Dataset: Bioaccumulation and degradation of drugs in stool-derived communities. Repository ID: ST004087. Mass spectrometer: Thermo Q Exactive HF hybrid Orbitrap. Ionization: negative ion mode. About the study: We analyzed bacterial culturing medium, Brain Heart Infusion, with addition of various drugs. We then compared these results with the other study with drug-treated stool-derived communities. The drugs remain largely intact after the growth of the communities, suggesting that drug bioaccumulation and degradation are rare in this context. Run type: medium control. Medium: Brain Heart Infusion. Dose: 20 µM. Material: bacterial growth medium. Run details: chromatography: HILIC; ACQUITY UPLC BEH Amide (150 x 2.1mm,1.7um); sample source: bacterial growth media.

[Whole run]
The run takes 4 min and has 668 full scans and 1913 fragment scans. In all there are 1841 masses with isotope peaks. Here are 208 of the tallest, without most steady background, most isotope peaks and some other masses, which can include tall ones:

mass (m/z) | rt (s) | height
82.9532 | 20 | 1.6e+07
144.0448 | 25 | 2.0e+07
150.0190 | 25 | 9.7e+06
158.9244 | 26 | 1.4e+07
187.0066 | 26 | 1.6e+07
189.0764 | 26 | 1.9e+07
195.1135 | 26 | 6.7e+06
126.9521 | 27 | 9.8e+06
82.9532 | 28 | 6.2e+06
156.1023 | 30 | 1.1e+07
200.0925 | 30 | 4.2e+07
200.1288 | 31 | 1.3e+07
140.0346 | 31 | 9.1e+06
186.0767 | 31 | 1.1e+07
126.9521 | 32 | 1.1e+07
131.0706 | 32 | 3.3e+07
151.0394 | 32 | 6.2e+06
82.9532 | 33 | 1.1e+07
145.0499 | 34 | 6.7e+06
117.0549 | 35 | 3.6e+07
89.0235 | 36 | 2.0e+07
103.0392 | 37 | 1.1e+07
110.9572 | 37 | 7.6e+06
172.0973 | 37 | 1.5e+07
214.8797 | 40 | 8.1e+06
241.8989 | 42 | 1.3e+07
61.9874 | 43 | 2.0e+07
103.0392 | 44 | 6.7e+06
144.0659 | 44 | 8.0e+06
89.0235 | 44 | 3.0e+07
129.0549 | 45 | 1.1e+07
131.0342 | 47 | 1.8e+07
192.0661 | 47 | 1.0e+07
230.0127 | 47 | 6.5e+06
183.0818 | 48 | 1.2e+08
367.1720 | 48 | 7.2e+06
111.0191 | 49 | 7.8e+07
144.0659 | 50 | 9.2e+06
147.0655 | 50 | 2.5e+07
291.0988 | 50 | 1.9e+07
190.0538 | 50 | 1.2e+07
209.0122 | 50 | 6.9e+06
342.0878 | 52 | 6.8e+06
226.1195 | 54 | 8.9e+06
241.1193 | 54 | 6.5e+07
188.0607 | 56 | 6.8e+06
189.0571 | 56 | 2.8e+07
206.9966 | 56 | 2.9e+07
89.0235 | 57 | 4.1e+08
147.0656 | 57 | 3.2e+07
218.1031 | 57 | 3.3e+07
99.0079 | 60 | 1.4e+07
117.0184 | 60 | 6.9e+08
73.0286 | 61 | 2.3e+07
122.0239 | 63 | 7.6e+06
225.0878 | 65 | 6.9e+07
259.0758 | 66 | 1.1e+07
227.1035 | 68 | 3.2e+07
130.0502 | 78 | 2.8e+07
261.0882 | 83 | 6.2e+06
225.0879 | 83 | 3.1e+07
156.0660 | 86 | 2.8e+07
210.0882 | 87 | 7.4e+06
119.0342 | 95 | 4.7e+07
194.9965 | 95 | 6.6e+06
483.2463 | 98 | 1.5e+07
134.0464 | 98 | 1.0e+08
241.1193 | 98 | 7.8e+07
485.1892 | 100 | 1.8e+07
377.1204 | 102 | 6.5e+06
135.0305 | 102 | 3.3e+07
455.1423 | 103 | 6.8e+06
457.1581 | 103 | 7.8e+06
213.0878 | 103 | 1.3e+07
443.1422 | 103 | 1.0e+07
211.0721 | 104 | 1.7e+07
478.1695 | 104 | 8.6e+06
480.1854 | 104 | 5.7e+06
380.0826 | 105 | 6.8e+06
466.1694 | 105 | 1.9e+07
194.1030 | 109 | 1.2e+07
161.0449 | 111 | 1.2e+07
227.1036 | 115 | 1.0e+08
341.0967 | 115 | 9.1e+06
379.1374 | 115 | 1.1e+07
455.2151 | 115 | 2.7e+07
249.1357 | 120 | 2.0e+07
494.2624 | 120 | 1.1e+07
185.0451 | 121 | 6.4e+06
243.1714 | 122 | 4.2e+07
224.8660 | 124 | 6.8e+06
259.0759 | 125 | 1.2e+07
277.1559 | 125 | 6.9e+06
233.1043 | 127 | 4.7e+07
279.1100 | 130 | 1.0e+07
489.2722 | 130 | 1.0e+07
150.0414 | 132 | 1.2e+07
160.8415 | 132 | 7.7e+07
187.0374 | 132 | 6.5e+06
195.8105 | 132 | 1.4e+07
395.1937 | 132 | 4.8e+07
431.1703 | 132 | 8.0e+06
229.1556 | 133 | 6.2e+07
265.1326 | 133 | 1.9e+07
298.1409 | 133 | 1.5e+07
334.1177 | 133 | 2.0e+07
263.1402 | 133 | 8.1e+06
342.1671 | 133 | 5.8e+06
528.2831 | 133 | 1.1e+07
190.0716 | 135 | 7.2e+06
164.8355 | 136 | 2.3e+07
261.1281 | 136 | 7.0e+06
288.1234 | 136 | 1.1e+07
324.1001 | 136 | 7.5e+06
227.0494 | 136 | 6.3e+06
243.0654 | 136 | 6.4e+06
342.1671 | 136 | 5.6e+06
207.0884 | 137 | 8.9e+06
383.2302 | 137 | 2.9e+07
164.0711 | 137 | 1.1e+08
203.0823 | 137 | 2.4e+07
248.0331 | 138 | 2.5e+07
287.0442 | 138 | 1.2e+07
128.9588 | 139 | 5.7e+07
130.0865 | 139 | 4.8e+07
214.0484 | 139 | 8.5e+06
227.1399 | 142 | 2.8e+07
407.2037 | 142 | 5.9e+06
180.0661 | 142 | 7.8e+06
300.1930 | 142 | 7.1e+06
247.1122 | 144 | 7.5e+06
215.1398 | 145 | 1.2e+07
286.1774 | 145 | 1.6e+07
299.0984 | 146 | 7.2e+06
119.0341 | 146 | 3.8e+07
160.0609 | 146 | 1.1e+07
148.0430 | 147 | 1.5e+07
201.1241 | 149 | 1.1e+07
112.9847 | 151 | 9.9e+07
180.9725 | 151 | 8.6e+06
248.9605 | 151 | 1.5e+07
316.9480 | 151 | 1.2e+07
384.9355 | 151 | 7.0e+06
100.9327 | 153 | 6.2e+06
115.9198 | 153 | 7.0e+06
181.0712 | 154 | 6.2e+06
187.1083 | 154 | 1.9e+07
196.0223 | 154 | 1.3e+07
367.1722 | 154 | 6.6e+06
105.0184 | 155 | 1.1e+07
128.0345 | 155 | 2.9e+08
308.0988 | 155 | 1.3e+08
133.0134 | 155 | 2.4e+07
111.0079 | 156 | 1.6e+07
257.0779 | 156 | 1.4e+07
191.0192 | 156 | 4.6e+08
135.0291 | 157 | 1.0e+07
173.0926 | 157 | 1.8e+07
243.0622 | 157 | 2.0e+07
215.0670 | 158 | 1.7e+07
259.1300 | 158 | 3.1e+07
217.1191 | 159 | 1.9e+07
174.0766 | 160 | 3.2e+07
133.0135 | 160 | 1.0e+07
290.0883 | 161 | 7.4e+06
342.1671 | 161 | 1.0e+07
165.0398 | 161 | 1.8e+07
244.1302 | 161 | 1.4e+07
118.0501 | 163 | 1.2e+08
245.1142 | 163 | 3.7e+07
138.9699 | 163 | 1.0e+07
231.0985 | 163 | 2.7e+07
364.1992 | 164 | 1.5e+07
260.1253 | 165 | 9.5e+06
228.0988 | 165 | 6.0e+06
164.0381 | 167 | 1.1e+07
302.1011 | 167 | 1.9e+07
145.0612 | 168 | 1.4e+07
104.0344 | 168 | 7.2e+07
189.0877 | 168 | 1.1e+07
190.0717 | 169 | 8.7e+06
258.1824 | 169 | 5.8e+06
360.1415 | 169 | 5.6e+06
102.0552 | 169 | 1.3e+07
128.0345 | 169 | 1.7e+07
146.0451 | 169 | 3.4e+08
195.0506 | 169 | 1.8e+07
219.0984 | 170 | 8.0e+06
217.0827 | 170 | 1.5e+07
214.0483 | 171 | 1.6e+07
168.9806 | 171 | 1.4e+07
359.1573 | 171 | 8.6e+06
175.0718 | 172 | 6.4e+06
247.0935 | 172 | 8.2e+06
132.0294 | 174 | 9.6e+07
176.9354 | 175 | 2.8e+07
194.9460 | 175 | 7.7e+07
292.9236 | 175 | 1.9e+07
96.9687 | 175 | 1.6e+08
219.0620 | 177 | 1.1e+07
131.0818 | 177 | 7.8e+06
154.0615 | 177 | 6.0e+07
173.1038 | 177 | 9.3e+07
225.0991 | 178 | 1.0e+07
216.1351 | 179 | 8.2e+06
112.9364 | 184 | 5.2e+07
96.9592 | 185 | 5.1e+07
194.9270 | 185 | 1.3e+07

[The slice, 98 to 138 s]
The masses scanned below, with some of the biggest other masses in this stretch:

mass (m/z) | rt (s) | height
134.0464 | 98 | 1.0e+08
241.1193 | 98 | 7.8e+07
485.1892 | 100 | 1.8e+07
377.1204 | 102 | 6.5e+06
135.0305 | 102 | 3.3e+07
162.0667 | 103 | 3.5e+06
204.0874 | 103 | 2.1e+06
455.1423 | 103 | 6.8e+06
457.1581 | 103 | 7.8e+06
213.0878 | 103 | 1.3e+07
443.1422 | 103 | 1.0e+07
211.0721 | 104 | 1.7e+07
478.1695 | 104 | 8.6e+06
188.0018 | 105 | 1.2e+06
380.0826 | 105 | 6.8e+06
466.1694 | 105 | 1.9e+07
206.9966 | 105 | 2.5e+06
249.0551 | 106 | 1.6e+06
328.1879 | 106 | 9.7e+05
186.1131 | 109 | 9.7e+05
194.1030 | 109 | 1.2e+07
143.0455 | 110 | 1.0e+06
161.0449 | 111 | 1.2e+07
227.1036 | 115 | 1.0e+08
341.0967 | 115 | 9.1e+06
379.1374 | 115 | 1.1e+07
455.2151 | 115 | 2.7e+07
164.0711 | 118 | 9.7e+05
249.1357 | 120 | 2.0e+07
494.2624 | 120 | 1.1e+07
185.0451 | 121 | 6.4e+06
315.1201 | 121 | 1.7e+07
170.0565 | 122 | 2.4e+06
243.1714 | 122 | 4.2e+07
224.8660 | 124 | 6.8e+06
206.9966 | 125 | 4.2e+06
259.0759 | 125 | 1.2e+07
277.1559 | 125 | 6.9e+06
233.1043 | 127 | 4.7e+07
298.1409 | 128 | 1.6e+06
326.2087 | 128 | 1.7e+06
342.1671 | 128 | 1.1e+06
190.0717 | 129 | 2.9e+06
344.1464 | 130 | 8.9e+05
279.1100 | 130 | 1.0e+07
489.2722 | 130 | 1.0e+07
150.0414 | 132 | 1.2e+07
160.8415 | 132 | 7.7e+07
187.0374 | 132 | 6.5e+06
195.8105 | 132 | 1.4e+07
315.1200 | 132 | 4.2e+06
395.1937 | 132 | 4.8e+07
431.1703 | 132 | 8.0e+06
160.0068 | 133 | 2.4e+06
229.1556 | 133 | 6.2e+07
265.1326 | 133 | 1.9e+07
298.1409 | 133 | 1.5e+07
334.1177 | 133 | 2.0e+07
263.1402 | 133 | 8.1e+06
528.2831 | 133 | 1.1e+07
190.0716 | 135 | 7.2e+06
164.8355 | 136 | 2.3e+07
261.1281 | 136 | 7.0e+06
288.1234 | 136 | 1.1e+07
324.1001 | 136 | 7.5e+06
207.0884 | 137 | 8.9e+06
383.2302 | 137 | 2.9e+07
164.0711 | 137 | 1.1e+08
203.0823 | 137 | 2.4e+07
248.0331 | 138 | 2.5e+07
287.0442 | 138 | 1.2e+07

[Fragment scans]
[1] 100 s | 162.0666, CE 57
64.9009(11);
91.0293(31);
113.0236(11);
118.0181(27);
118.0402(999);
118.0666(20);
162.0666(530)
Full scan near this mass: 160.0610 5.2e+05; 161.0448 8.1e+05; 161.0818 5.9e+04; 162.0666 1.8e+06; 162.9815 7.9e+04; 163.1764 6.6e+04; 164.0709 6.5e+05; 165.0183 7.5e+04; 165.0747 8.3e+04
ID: Ion formula probably C8H8N3O-. Estimated probability 0.72.
Annotated peaks:
  m/z 162.0666 C8H8N3O- (precursor)
  m/z 118.0402 C6H4N3- (loss of C2H4O)

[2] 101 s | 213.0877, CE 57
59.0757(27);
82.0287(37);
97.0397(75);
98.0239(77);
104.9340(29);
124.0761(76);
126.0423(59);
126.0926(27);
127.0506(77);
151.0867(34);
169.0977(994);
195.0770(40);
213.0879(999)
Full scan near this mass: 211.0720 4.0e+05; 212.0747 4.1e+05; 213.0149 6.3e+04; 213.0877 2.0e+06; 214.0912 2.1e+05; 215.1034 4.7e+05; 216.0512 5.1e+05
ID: Likely formula C9H14N2O4 ([M-H]-, ion C9H13N2O4-). Estimated probability 0.99.
Ranked candidates for C9H14N2O4 [M-H]-:
  Cairomycin A, CC(C)C1NC(=O)C(CC(=O)O)NC1=O: 36%
  3-(5-ethyl-3,6-dioxopiperazin-2-yl)propanoic acid, CCC1NC(=O)C(CCC(=O)O)NC1=O: 4%
  CC1NC(=O)C(CCCC(=O)O)NC1=O (in silico): 3%
  something else: 57%
Annotated peaks:
  m/z 213.0879 C9H13N2O4- (precursor)
  m/z 195.0770 C9H11N2O3- (loss of H2O)
  m/z 169.0977 C8H13N2O2- (loss of CO2)
  m/z 127.0506 C5H7N2O2- (loss of C4H6O2)
  m/z 124.0761 C7H10NO- (loss of C2H3NO3)
  m/z 98.0239 C4H4NO2- (loss of C5H9NO2)
  m/z 97.0397 C4H5N2O- (loss of C5H8O3)

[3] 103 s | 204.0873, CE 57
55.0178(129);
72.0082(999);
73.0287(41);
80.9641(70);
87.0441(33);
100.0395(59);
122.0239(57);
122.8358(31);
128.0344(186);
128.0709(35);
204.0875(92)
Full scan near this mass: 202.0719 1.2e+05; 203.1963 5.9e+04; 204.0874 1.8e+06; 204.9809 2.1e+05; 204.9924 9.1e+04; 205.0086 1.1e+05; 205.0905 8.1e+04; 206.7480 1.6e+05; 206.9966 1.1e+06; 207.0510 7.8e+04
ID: The ion is C8H14NO5-. Estimated probability 0.99. Class: Carboxylic acids and derivatives.
Annotated peaks:
  m/z 204.0875 C8H14NO5- (precursor)
  m/z 128.0344 C5H6NO3- (loss of C3H8O2)
  m/z 122.0239 C6H4NO2-
  m/z 100.0395 C4H6NO2- (loss of C4H8O3)
  m/z 73.0287 C3H5O2- (loss of C5H9NO3)
  m/z 72.0082 C2H2NO2- (loss of C6H12O3)
  m/z 55.0178 C3H3O- (loss of C5H11NO4)

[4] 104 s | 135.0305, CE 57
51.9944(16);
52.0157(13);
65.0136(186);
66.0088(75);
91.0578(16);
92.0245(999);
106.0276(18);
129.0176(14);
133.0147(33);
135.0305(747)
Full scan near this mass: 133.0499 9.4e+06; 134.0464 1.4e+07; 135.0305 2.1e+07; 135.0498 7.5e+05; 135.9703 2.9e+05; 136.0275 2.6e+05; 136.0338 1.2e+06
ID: Likely formula C5H4N4O ([M-H]-, ion C5H3N4O-). Estimated probability 1.00.
Ranked candidates for C5H4N4O [M-H]-:
  Hypoxanthine, Oc1ncnc2nc[nH]c12: 26%
  Allopurinol, Oc1ncnc2n[nH]cc12: 16%
  2-Hydroxypurine, O=c1ncc2[nH]cnc2[nH]1: 5%
  something else: 53%
Annotated peaks:
  m/z 135.0305 C5H3N4O- (precursor)
  m/z 92.0245 C4H2N3- (loss of HNCO)
  m/z 65.0136 C3HN2- (loss of C2H2N2O)

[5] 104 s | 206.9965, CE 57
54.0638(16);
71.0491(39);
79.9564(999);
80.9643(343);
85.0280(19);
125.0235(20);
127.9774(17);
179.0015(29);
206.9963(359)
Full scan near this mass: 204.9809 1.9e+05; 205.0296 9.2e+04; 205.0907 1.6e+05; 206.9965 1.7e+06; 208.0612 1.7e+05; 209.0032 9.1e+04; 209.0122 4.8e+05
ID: Likely formula C6H8O6S ([M-H]-, ion C6H7O6S-). Estimated probability 0.99.
Ranked candidates for C6H8O6S [M-H]-:
  furaneol sulfate, CC1=C(OS(=O)(=O)O)C(=O)C(C)O1: 10%
  4.5-Dimethyl-3-hydroxy-2,5-dihydrofuran-2-one sulfate, CC1=C(OS(=O)(=O)O)C(=O)OC1C: 8%
  something else: 82%
Annotated peaks:
  m/z 206.9963 C6H7O6S- (precursor)
  m/z 80.9643 HO3S- (loss of C6H6O3)

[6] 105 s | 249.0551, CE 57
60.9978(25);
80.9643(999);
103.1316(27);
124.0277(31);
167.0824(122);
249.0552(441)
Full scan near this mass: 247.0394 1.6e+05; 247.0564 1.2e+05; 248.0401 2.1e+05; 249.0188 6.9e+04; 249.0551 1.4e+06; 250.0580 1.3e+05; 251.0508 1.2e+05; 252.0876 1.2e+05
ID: Likely formula C8H14N2O5S ([M-H]-, ion C8H13N2O5S-). Estimated probability 0.99. Class: Carboxylic acids and derivatives.
Ranked candidates for C8H14N2O5S [M-H]-:
  CC(C)C1NC(=O)C(CS(=O)(=O)O)NC1=O (in silico): 16%
  something else: 84%
Annotated peaks:
  m/z 249.0552 C8H13N2O5S- (precursor)
  m/z 167.0824 C8H11N2O2- (loss of H2O3S)
  m/z 80.9643 HO3S- (loss of C8H12N2O2)

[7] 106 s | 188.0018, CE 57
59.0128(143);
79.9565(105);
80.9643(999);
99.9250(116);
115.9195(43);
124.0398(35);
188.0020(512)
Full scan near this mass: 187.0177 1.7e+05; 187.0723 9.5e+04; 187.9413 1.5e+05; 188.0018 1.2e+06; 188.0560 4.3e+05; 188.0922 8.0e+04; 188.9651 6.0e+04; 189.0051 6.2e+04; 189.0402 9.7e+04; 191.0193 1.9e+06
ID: Likely formula C6H7NO4S ([M-H]-, ion C6H6NO4S-). Estimated probability 0.99.
Annotated peaks:
  m/z 188.0020 C6H6NO4S- (precursor)
  m/z 80.9643 HO3S- (loss of C6H5NO)
  m/z 59.0128 C2H3O2- (loss of C4H3NO2S)

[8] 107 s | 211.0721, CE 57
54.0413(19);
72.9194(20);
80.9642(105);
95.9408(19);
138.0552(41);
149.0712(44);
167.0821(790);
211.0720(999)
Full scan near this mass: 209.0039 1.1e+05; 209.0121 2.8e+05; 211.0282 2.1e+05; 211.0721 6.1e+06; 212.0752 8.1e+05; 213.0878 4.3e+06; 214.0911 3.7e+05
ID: Likely formula C9H12N2O4 ([M-H]-, ion C9H11N2O4-). Estimated probability 0.99.
Annotated peaks:
  m/z 211.0720 C9H11N2O4- (precursor)
  m/z 167.0821 C8H11N2O2- (loss of CO2)
  m/z 149.0712 C8H9N2O- (loss of CH2O3)
  m/z 138.0552 C7H8NO2- (loss of C2H3NO2)

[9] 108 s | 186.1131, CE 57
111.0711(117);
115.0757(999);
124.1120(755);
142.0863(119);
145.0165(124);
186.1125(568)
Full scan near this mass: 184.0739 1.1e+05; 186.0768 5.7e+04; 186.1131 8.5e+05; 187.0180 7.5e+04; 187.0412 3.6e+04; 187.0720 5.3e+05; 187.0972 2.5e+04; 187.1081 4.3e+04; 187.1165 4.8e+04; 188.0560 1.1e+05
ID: Likely formula C9H17NO3 ([M-H]-, ion C9H16NO3-). Estimated probability 0.99. Class: Carboxylic acids and derivatives.
Ranked candidates for C9H17NO3 [M-H]-:
  4-methyl-2-(2-oxopropylamino)pentanoic acid, CC(=O)CNC(CC(C)C)C(=O)O: 50%
  3-methyl-2-(2-oxopropylamino)pentanoic acid, CCC(C)C(NCC(C)=O)C(=O)O: 5%
  something else: 45%
Annotated peaks:
  m/z 186.1125 C9H16NO3- (precursor)
  m/z 142.0863 C7H12NO2- (loss of C2H4O)
  m/z 124.1120 C8H14N- (loss of CH2O3)
  m/z 115.0757 C6H11O2- (loss of C3H5NO)

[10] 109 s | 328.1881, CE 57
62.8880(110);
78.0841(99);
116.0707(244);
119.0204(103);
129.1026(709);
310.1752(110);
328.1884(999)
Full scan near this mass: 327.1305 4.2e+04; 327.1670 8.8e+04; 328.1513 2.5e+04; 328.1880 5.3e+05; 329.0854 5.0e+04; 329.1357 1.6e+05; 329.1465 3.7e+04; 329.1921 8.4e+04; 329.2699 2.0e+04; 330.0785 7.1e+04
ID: The ion is C15H26N3O5-. Estimated probability 0.94.
Annotated peaks:
  m/z 328.1884 C15H26N3O5- (precursor)
  m/z 310.1752 C15H24N3O4- (loss of H2O)
  m/z 129.1026 C6H13N2O- (loss of C9H13NO4)
  m/z 116.0707 C5H10NO2-

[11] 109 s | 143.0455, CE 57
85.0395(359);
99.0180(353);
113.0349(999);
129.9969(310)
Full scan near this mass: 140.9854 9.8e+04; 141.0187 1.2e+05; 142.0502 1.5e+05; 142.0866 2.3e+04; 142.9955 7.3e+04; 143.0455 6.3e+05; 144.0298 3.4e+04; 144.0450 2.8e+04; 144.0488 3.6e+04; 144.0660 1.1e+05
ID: Likely formula C5H8N2O3 ([M-H]-, ion C5H7N2O3-). Estimated probability 0.91.
Ranked candidates for C5H8N2O3 [M-H]-:
  3-(hydroxymethyl)piperazine-2,5-dione, O=C1CNC(=O)C(CO)N1: 21%
  3-(2-hydroxyethyl)imidazolidine-2,4-dione, O=C1CNC(=O)N1CCO: 5%
  something else: 74%
Annotated peaks:
  m/z 113.0349 C4H5N2O2- (loss of CH2O)
  m/z 99.0180 C3H3N2O2- (loss of C2H4O)
  m/z 85.0395 C3H5N2O- (loss of C2H2O2)

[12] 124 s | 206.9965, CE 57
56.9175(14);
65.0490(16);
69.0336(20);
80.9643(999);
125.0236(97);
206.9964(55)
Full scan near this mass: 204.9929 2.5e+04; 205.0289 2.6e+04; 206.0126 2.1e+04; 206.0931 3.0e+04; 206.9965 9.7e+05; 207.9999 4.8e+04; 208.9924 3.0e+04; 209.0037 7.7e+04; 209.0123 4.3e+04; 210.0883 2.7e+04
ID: Likely formula C6H8O6S ([M-H]-, ion C6H7O6S-). Estimated probability 1.00.
Ranked candidates for C6H8O6S [M-H]-:
  hydroxy-[5-(hydroxymethyl)furan-2-yl]methanesulfonic acid, O=S(=O)(O)C(O)c1ccc(CO)o1: 20%
  something else: 80%
Annotated peaks:
  m/z 206.9964 C6H7O6S- (precursor)
  m/z 125.0236 C6H5O3- (loss of H2O3S)
  m/z 80.9643 HO3S- (loss of C6H6O3)

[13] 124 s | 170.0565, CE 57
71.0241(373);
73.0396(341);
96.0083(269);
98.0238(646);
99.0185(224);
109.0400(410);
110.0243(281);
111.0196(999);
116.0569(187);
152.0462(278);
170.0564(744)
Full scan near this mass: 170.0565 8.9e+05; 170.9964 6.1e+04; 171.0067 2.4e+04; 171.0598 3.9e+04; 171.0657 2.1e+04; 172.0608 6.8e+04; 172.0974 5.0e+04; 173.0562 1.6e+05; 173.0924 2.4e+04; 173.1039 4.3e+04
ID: The ion is C6H8N3O3-. Estimated probability 1.00. Class: Carboxylic acids and derivatives.
Annotated peaks:
  m/z 170.0564 C6H8N3O3- (precursor)
  m/z 152.0462 C6H6N3O2- (loss of H2O)
  m/z 111.0196 C4H3N2O2- (loss of C2H5NO)
  m/z 110.0243 C5H4NO2- (loss of CH4N2O)
  m/z 109.0400 C5H5N2O- (loss of CH3NO2)
  m/z 99.0185 C3H3N2O2- (loss of C3H5NO)
  m/z 98.0238 C4H4NO2- (loss of C2H4N2O)
  m/z 96.0083 C4H2NO2- (loss of C2H6N2O)
  m/z 73.0396 C2H5N2O- (loss of C4H3NO2)
  m/z 71.0241 C2H3N2O- (loss of C4H5NO2)

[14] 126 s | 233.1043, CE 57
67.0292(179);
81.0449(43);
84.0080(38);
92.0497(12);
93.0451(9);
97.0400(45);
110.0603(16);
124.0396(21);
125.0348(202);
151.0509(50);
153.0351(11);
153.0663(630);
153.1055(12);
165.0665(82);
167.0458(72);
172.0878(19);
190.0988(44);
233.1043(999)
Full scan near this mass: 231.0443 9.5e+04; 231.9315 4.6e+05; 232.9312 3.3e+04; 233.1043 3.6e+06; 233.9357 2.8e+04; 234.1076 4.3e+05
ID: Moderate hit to Cyclo(his-pro), O=C1NC(Cc2cnc[nH]2)C(=O)N2CCCC12; C11H14N4O2 as [M-H]-. The formula is firmer than the structure. Belongs to Organic acids and derivatives > Carboxylic acids and derivatives.
Annotated peaks:
  m/z 233.1043 C11H13N4O2- (precursor)
  m/z 190.0988 C10H12N3O- (loss of HNCO)
  m/z 165.0665 C8H9N2O2- (loss of C3H4N2)
  m/z 153.0663 C7H9N2O2- (loss of C4H4N2)
  m/z 151.0509 C7H7N2O2- (loss of C4H6N2)
  m/z 125.0348 C5H5N2O2- (loss of C6H8N2)
  m/z 124.0396 C6H6NO2- (loss of C5H7N3)
  m/z 97.0400 C4H5N2O- (loss of C7H8N2O)
  m/z 84.0080 C3H2NO2- (loss of C8H11N3)
  m/z 81.0449 C4H5N2- (loss of C7H8N2O2)
  m/z 67.0292 C3H3N2- (loss of C8H10N2O2)

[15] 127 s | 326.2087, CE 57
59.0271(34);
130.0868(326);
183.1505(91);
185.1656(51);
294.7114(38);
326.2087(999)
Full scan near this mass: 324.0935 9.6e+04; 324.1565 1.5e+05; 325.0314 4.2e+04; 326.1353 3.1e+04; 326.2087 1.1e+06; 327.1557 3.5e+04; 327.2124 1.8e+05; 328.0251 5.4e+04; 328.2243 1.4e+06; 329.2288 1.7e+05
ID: Likely formula C16H29N3O4 ([M-H]-, ion C16H28N3O4-). Estimated probability 0.98.
Ranked candidates for C16H29N3O4 [M-H]-:
  Diprotin B, CC(C)CC(NC(=O)C1CCCN1C(=O)C(N)C(C)C)C(=O)O: 12%
  CCC(C)C(NC(=O)C1CCCN1C(=O)C(N)C(C)C)C(=O)O: 4%
  something else: 84%
Annotated peaks:
  m/z 326.2087 C16H28N3O4- (precursor)
  m/z 185.1656 C10H21N2O- (loss of C6H7NO3)
  m/z 183.1505 C10H19N2O- (loss of C6H9NO3)
  m/z 130.0868 C6H12NO2- (loss of C10H16N2O2)

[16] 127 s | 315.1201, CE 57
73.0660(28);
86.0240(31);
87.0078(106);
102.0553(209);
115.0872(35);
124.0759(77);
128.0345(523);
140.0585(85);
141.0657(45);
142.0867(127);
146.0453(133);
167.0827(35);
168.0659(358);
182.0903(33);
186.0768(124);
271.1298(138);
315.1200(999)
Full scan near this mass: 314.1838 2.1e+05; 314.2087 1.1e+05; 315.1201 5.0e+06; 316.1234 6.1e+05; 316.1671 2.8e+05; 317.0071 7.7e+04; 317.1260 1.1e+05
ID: The ion is C13H19N2O7-. Estimated probability 1.00. Class: Carboxylic acids and derivatives.
Annotated peaks:
  m/z 315.1200 C13H19N2O7- (precursor)
  m/z 271.1298 C12H19N2O5- (loss of CO2)
  m/z 186.0768 C8H12NO4- (loss of C5H7NO3)
  m/z 168.0659 C8H10NO3- (loss of C5H9NO4)
  m/z 167.0827 C8H11N2O2- (loss of C5H8O5)
  m/z 146.0453 C5H8NO4- (loss of C8H11NO3)
  m/z 142.0867 C7H12NO2- (loss of C6H7NO5)
  m/z 141.0657 C6H9N2O2- (loss of C7H10O5)
  m/z 128.0345 C5H6NO3- (loss of C8H13NO4)
  m/z 124.0759 C7H10NO- (loss of C6H9NO6)
  m/z 115.0872 C5H11N2O-
  m/z 102.0553 C4H8NO2-
  m/z 87.0078 C3H3O3-
  m/z 86.0240 C3H4NO2-
  m/z 73.0660 C4H9O-

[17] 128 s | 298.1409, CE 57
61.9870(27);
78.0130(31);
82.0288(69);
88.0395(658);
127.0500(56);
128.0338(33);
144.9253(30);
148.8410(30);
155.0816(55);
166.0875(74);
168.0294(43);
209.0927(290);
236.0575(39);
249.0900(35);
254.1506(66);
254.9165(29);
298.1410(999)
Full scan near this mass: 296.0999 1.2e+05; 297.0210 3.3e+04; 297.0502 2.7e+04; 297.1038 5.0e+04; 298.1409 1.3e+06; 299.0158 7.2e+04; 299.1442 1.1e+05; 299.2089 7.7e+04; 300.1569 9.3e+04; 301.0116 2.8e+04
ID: The ion is C13H20N3O5-. Estimated probability 1.00.
Annotated peaks:
  m/z 298.1410 C13H20N3O5- (precursor)
  m/z 254.1506 C12H20N3O3- (loss of CO2)
  m/z 209.0927 C10H13N2O3- (loss of C3H7NO2)
  m/z 168.0294 C7H6NO4- (loss of C6H14N2O)
  m/z 166.0875 C9H12NO2- (loss of C4H8N2O3)
  m/z 155.0816 C7H11N2O2- (loss of C6H9NO3)
  m/z 128.0338 C5H6NO3- (loss of C8H14N2O2)
  m/z 127.0500 C5H7N2O2- (loss of C8H13NO3)
  m/z 88.0395 C3H6NO2-
  m/z 82.0288 C4H4NO-

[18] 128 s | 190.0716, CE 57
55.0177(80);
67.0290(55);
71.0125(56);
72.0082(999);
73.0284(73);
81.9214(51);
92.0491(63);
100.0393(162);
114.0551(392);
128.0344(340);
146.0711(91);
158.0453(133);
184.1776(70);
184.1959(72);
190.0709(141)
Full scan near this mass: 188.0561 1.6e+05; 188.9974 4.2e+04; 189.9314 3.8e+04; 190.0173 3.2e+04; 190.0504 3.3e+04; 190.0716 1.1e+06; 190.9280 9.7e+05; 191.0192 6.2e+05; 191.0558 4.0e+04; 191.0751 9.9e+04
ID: Likely formula C7H13NO5 ([M-H]-, ion C7H12NO5-). Estimated probability 0.97. Class: Carboxylic acids and derivatives.
Ranked candidates for C7H13NO5 [M-H]-:
  COC(=O)C(C)NC(CO)C(=O)O (in silico): 7%
  COC(=O)C(CO)NC(C)C(=O)O (in silico): 3%
  something else: 90%
Annotated peaks:
  m/z 190.0709 C7H12NO5- (precursor)
  m/z 158.0453 C6H8NO4- (loss of CH4O)
  m/z 128.0344 C5H6NO3- (loss of C2H6O2)
  m/z 114.0551 C5H8NO2- (loss of C2H4O3)
  m/z 100.0393 C4H6NO2- (loss of C3H6O3)
  m/z 92.0491 C6H6N-
  m/z 73.0284 C3H5O2- (loss of C4H7NO3)
  m/z 72.0082 C2H2NO2- (loss of C5H10O3)
  m/z 71.0125 C3H3O2- (loss of C4H9NO3)
  m/z 55.0177 C3H3O- (loss of C4H9NO4)

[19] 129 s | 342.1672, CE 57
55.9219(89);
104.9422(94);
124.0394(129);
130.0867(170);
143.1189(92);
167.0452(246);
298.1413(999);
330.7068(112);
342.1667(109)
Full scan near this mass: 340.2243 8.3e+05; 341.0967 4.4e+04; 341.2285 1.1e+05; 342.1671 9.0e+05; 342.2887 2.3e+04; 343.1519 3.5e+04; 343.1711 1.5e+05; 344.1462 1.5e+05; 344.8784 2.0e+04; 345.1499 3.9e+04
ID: Likely formula C15H25N3O6 ([M-H]-, ion C15H24N3O6-). Estimated probability 0.96.
Ranked candidates for C15H25N3O6 [M-H]-:
  CCC(C)C(NC(=O)C(NC(=O)C1CCC(=O)N1)C(C)O)C(=O)O (in silico): 6%
  CC(C)CC(NC(=O)C(NC(=O)C1CCC(=O)N1)C(C)O)C(=O)O (in silico): 5%
  something else: 89%
Annotated peaks:
  m/z 342.1667 C15H24N3O6- (precursor)
  m/z 298.1413 C13H20N3O5- (loss of C2H4O)
  m/z 167.0452 C7H7N2O3- (loss of C8H17NO3)
  m/z 143.1189 C7H15N2O- (loss of C8H9NO5)
  m/z 130.0867 C6H12NO2-
  m/z 124.0394 C6H6NO2-

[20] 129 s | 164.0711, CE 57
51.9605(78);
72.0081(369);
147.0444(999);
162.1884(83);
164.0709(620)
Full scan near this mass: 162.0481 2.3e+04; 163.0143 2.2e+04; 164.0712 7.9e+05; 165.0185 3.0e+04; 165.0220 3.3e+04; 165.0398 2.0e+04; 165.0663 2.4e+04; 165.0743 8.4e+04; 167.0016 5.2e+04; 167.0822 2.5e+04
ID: Likely formula C9H11NO2 ([M-H]-, ion C9H10NO2-). Estimated probability 0.98.
Ranked candidates for C9H11NO2 [M-H]-:
  Phenylalanine, NC(Cc1ccccc1)C(=O)O: 36%
  something else: 64%
Annotated peaks:
  m/z 164.0709 C9H10NO2- (precursor)
  m/z 147.0444 C9H7O2- (loss of NH3)
  m/z 72.0081 C2H2NO2- (loss of C7H8)

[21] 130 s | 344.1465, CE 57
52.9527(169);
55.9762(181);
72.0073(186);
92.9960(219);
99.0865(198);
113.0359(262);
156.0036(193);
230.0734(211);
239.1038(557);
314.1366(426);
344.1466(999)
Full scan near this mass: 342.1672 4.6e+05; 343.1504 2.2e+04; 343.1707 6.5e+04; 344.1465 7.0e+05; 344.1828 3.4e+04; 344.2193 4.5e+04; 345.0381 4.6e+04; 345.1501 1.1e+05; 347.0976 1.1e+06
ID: The ion is C14H22N3O7-. This ion alone may not settle the call. Estimated probability 0.97.
Annotated peaks:
  m/z 344.1466 C14H22N3O7- (precursor)
  m/z 314.1366 C13H20N3O6- (loss of CH2O)
  m/z 239.1038 C11H15N2O4- (loss of C3H7NO3)
  m/z 156.0036 C4H2N3O4- (loss of C10H20O3)
  m/z 113.0359 C4H5N2O2-
  m/z 72.0073 C2H2NO2-

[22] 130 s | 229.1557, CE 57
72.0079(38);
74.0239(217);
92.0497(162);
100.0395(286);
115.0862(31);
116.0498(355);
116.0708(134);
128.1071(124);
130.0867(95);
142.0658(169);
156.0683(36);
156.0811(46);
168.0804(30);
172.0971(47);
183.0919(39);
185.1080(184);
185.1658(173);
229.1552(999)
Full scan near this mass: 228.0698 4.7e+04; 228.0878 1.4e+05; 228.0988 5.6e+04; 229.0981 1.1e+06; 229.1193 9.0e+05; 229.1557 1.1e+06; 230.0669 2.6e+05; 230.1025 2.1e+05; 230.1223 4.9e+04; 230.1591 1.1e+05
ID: Likely formula C11H22N2O3 ([M-H]-, ion C11H21N2O3-). Estimated probability 0.98.
Ranked candidates for C11H22N2O3 [M-H]-:
  Valylleucine, CC(C)CC(NC(=O)C(N)C(C)C)C(=O)O: 10%
  ValylIsoleucine, CCC(C)C(NC(=O)C(N)C(C)C)C(=O)O: 6%
  2-(3-aminopentanoylamino)-4-methylpentanoic acid, CCC(N)CC(=O)NC(CC(C)C)C(=O)O: 3%
  something else: 81%
Annotated peaks:
  m/z 229.1552 C11H21N2O3- (precursor)
  m/z 185.1658 C10H21N2O- (loss of CO2)
  m/z 172.0971 C8H14NO3- (loss of C3H7N)
  m/z 130.0867 C6H12NO2- (loss of C5H9NO)
  m/z 128.1071 C7H14NO- (loss of C4H7NO2)
  m/z 116.0708 C5H10NO2- (loss of C6H11NO)
  m/z 116.0498 C8H6N-
  m/z 115.0862 C5H11N2O- (loss of C6H10O2)
  m/z 100.0395 C4H6NO2- (loss of C7H15NO)
  m/z 92.0497 C6H6N-
  m/z 74.0239 C2H4NO2- (loss of C9H17NO)
  m/z 72.0079 C2H2NO2- (loss of C9H19NO)

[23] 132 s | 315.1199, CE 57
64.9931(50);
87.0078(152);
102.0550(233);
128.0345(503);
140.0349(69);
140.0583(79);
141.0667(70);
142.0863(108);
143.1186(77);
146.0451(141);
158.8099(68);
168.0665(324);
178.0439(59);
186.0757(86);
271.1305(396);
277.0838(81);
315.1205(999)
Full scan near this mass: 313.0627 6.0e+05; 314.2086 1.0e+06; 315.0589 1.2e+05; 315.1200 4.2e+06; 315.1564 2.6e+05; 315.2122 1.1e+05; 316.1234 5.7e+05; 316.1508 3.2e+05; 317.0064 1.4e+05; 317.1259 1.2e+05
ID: The ion is C13H19N2O7-. Estimated probability 1.00. Class: Carboxylic acids and derivatives.
Annotated peaks:
  m/z 315.1205 C13H19N2O7- (precursor)
  m/z 271.1305 C12H19N2O5- (loss of CO2)
  m/z 186.0757 C8H12NO4- (loss of C5H7NO3)
  m/z 168.0665 C8H10NO3- (loss of C5H9NO4)
  m/z 146.0451 C5H8NO4- (loss of C8H11NO3)
  m/z 143.1186 C7H15N2O- (loss of C6H4O6)
  m/z 142.0863 C7H12NO2- (loss of C6H7NO5)
  m/z 141.0667 C6H9N2O2- (loss of C7H10O5)
  m/z 140.0349 C6H6NO3- (loss of C7H13NO4)
  m/z 128.0345 C5H6NO3- (loss of C8H13NO4)
  m/z 102.0550 C4H8NO2-
  m/z 87.0078 C3H3O3-

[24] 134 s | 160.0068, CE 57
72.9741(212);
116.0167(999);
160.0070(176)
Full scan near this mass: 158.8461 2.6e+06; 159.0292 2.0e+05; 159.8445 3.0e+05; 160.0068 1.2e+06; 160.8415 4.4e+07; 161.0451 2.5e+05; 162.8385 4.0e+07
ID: Likely formula C5H7NO3S ([M-H]-, ion C5H6NO3S-). Estimated probability 0.99.
Ranked candidates for C5H7NO3S [M-H]-:
  5-oxothiomorpholine-3-carboxylic acid, O=C1CSCC(C(=O)O)N1: 14%
  3-sulfanylidenemorpholine-2-carboxylic acid, O=C(O)C1OCCNC1=S: 3%
  something else: 83%
Annotated peaks:
  m/z 160.0070 C5H6NO3S- (precursor)
  m/z 116.0167 C4H6NOS- (loss of CO2)
  m/z 72.9741 C2HOS- (loss of C3H5NO2)

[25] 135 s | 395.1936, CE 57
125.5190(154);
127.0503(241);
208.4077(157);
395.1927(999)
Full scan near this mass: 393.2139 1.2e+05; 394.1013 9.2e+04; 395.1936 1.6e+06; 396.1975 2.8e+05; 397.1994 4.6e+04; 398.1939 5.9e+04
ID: The ion is C18H27N4O6-. A better scan would help confirm this.

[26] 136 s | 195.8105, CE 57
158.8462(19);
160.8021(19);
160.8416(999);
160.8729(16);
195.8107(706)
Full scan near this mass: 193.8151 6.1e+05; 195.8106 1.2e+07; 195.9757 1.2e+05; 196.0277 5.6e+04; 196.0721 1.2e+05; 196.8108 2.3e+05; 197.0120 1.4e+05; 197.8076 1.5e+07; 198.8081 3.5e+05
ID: Reads as inorganic or metal-containing ion. A better scan would help confirm this. Estimated probability 0.78.

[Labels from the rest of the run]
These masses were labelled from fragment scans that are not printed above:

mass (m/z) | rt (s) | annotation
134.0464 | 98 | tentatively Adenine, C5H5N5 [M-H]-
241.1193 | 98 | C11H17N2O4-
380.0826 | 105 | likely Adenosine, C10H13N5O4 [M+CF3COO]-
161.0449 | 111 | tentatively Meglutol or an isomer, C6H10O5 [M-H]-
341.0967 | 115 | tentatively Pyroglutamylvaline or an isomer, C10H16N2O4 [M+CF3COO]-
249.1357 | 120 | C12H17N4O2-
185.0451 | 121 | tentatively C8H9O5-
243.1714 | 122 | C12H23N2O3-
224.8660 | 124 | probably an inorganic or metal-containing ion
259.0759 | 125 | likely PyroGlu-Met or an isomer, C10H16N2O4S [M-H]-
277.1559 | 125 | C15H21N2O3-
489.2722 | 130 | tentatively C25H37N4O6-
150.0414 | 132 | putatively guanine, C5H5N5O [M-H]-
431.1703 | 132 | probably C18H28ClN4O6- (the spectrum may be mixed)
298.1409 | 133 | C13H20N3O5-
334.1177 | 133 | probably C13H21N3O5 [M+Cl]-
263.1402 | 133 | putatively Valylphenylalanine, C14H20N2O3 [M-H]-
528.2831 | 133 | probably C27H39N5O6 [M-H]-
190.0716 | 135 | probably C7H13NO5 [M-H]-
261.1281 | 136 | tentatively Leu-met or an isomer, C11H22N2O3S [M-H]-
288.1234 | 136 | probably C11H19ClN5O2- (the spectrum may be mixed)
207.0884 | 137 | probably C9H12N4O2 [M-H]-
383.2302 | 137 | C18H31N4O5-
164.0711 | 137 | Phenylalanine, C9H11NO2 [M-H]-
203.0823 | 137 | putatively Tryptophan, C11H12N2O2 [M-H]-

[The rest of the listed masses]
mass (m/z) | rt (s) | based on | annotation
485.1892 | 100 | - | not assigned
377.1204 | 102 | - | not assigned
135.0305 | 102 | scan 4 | probably C5H4N4O [M-H]-
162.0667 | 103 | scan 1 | tentatively C8H8N3O-
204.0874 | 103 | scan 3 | C8H14NO5-
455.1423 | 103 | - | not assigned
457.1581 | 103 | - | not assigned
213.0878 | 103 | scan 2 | probably C9H14N2O4 [M-H]-
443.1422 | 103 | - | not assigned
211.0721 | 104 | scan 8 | probably C9H12N2O4 [M-H]-
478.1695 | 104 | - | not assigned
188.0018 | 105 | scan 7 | probably C6H7NO4S [M-H]-
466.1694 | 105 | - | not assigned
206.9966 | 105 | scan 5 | probably C6H8O6S [M-H]-
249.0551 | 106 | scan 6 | probably C8H14N2O5S [M-H]-
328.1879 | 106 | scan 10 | C15H26N3O5-
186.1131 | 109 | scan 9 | probably C9H17NO3 [M-H]-
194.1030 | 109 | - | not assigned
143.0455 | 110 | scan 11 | probably C5H8N2O3 [M-H]-
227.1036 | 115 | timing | probably [M-H]- of the molecule that gives 341.0967 (tentatively Pyroglutamylvaline or an isomer)
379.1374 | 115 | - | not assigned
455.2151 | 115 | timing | probably [2M-H]- of the molecule that gives 341.0967 (tentatively Pyroglutamylvaline or an isomer)
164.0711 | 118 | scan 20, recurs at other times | probably C9H11NO2 [M-H]- (perhaps background, or a peak's tail)
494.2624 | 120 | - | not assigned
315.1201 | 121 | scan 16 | C13H19N2O7-
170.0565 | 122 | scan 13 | C6H8N3O3-
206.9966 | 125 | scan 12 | probably C6H8O6S [M-H]-
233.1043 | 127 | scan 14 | tentatively Cyclo(his-pro) or an isomer, C11H14N4O2 [M-H]-
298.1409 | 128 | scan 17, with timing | C13H20N3O5-, probably an in-source fragment of the molecule that gives 342.1671 (C15H25N3O6)
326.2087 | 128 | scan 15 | probably C16H29N3O4 [M-H]-
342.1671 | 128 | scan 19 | probably C15H25N3O6 [M-H]-
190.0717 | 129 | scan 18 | probably C7H13NO5 [M-H]-
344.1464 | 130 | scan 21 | probably C14H22N3O7-
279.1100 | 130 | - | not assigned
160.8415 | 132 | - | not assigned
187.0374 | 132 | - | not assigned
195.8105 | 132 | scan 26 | probably an inorganic or metal-containing ion
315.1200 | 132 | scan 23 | C13H19N2O7-
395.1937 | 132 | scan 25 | probably C18H27N4O6-
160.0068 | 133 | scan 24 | probably C5H7NO3S [M-H]-
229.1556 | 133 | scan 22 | probably C11H22N2O3 [M-H]-
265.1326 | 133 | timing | probably [M+Cl]- of the molecule that gives 229.1556 (C11H22N2O3)
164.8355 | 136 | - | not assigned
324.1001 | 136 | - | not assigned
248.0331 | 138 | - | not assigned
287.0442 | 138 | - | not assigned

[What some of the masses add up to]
- At 115 s, 3 masses probably come from one molecule, tentatively Pyroglutamylvaline or an isomer (C10H16N2O4): 341.0967 [M+CF3COO]-, 227.1036 [M-H]- and 455.2151 [2M-H]-.
- At 128 s, 2 masses probably come from one molecule, C15H25N3O6: 342.1671 [M-H]- and 298.1409 fragment.
- At 133 s, 2 masses probably come from one molecule, C11H22N2O3: 229.1556 [M-H]- and 265.1326 [M+Cl]-.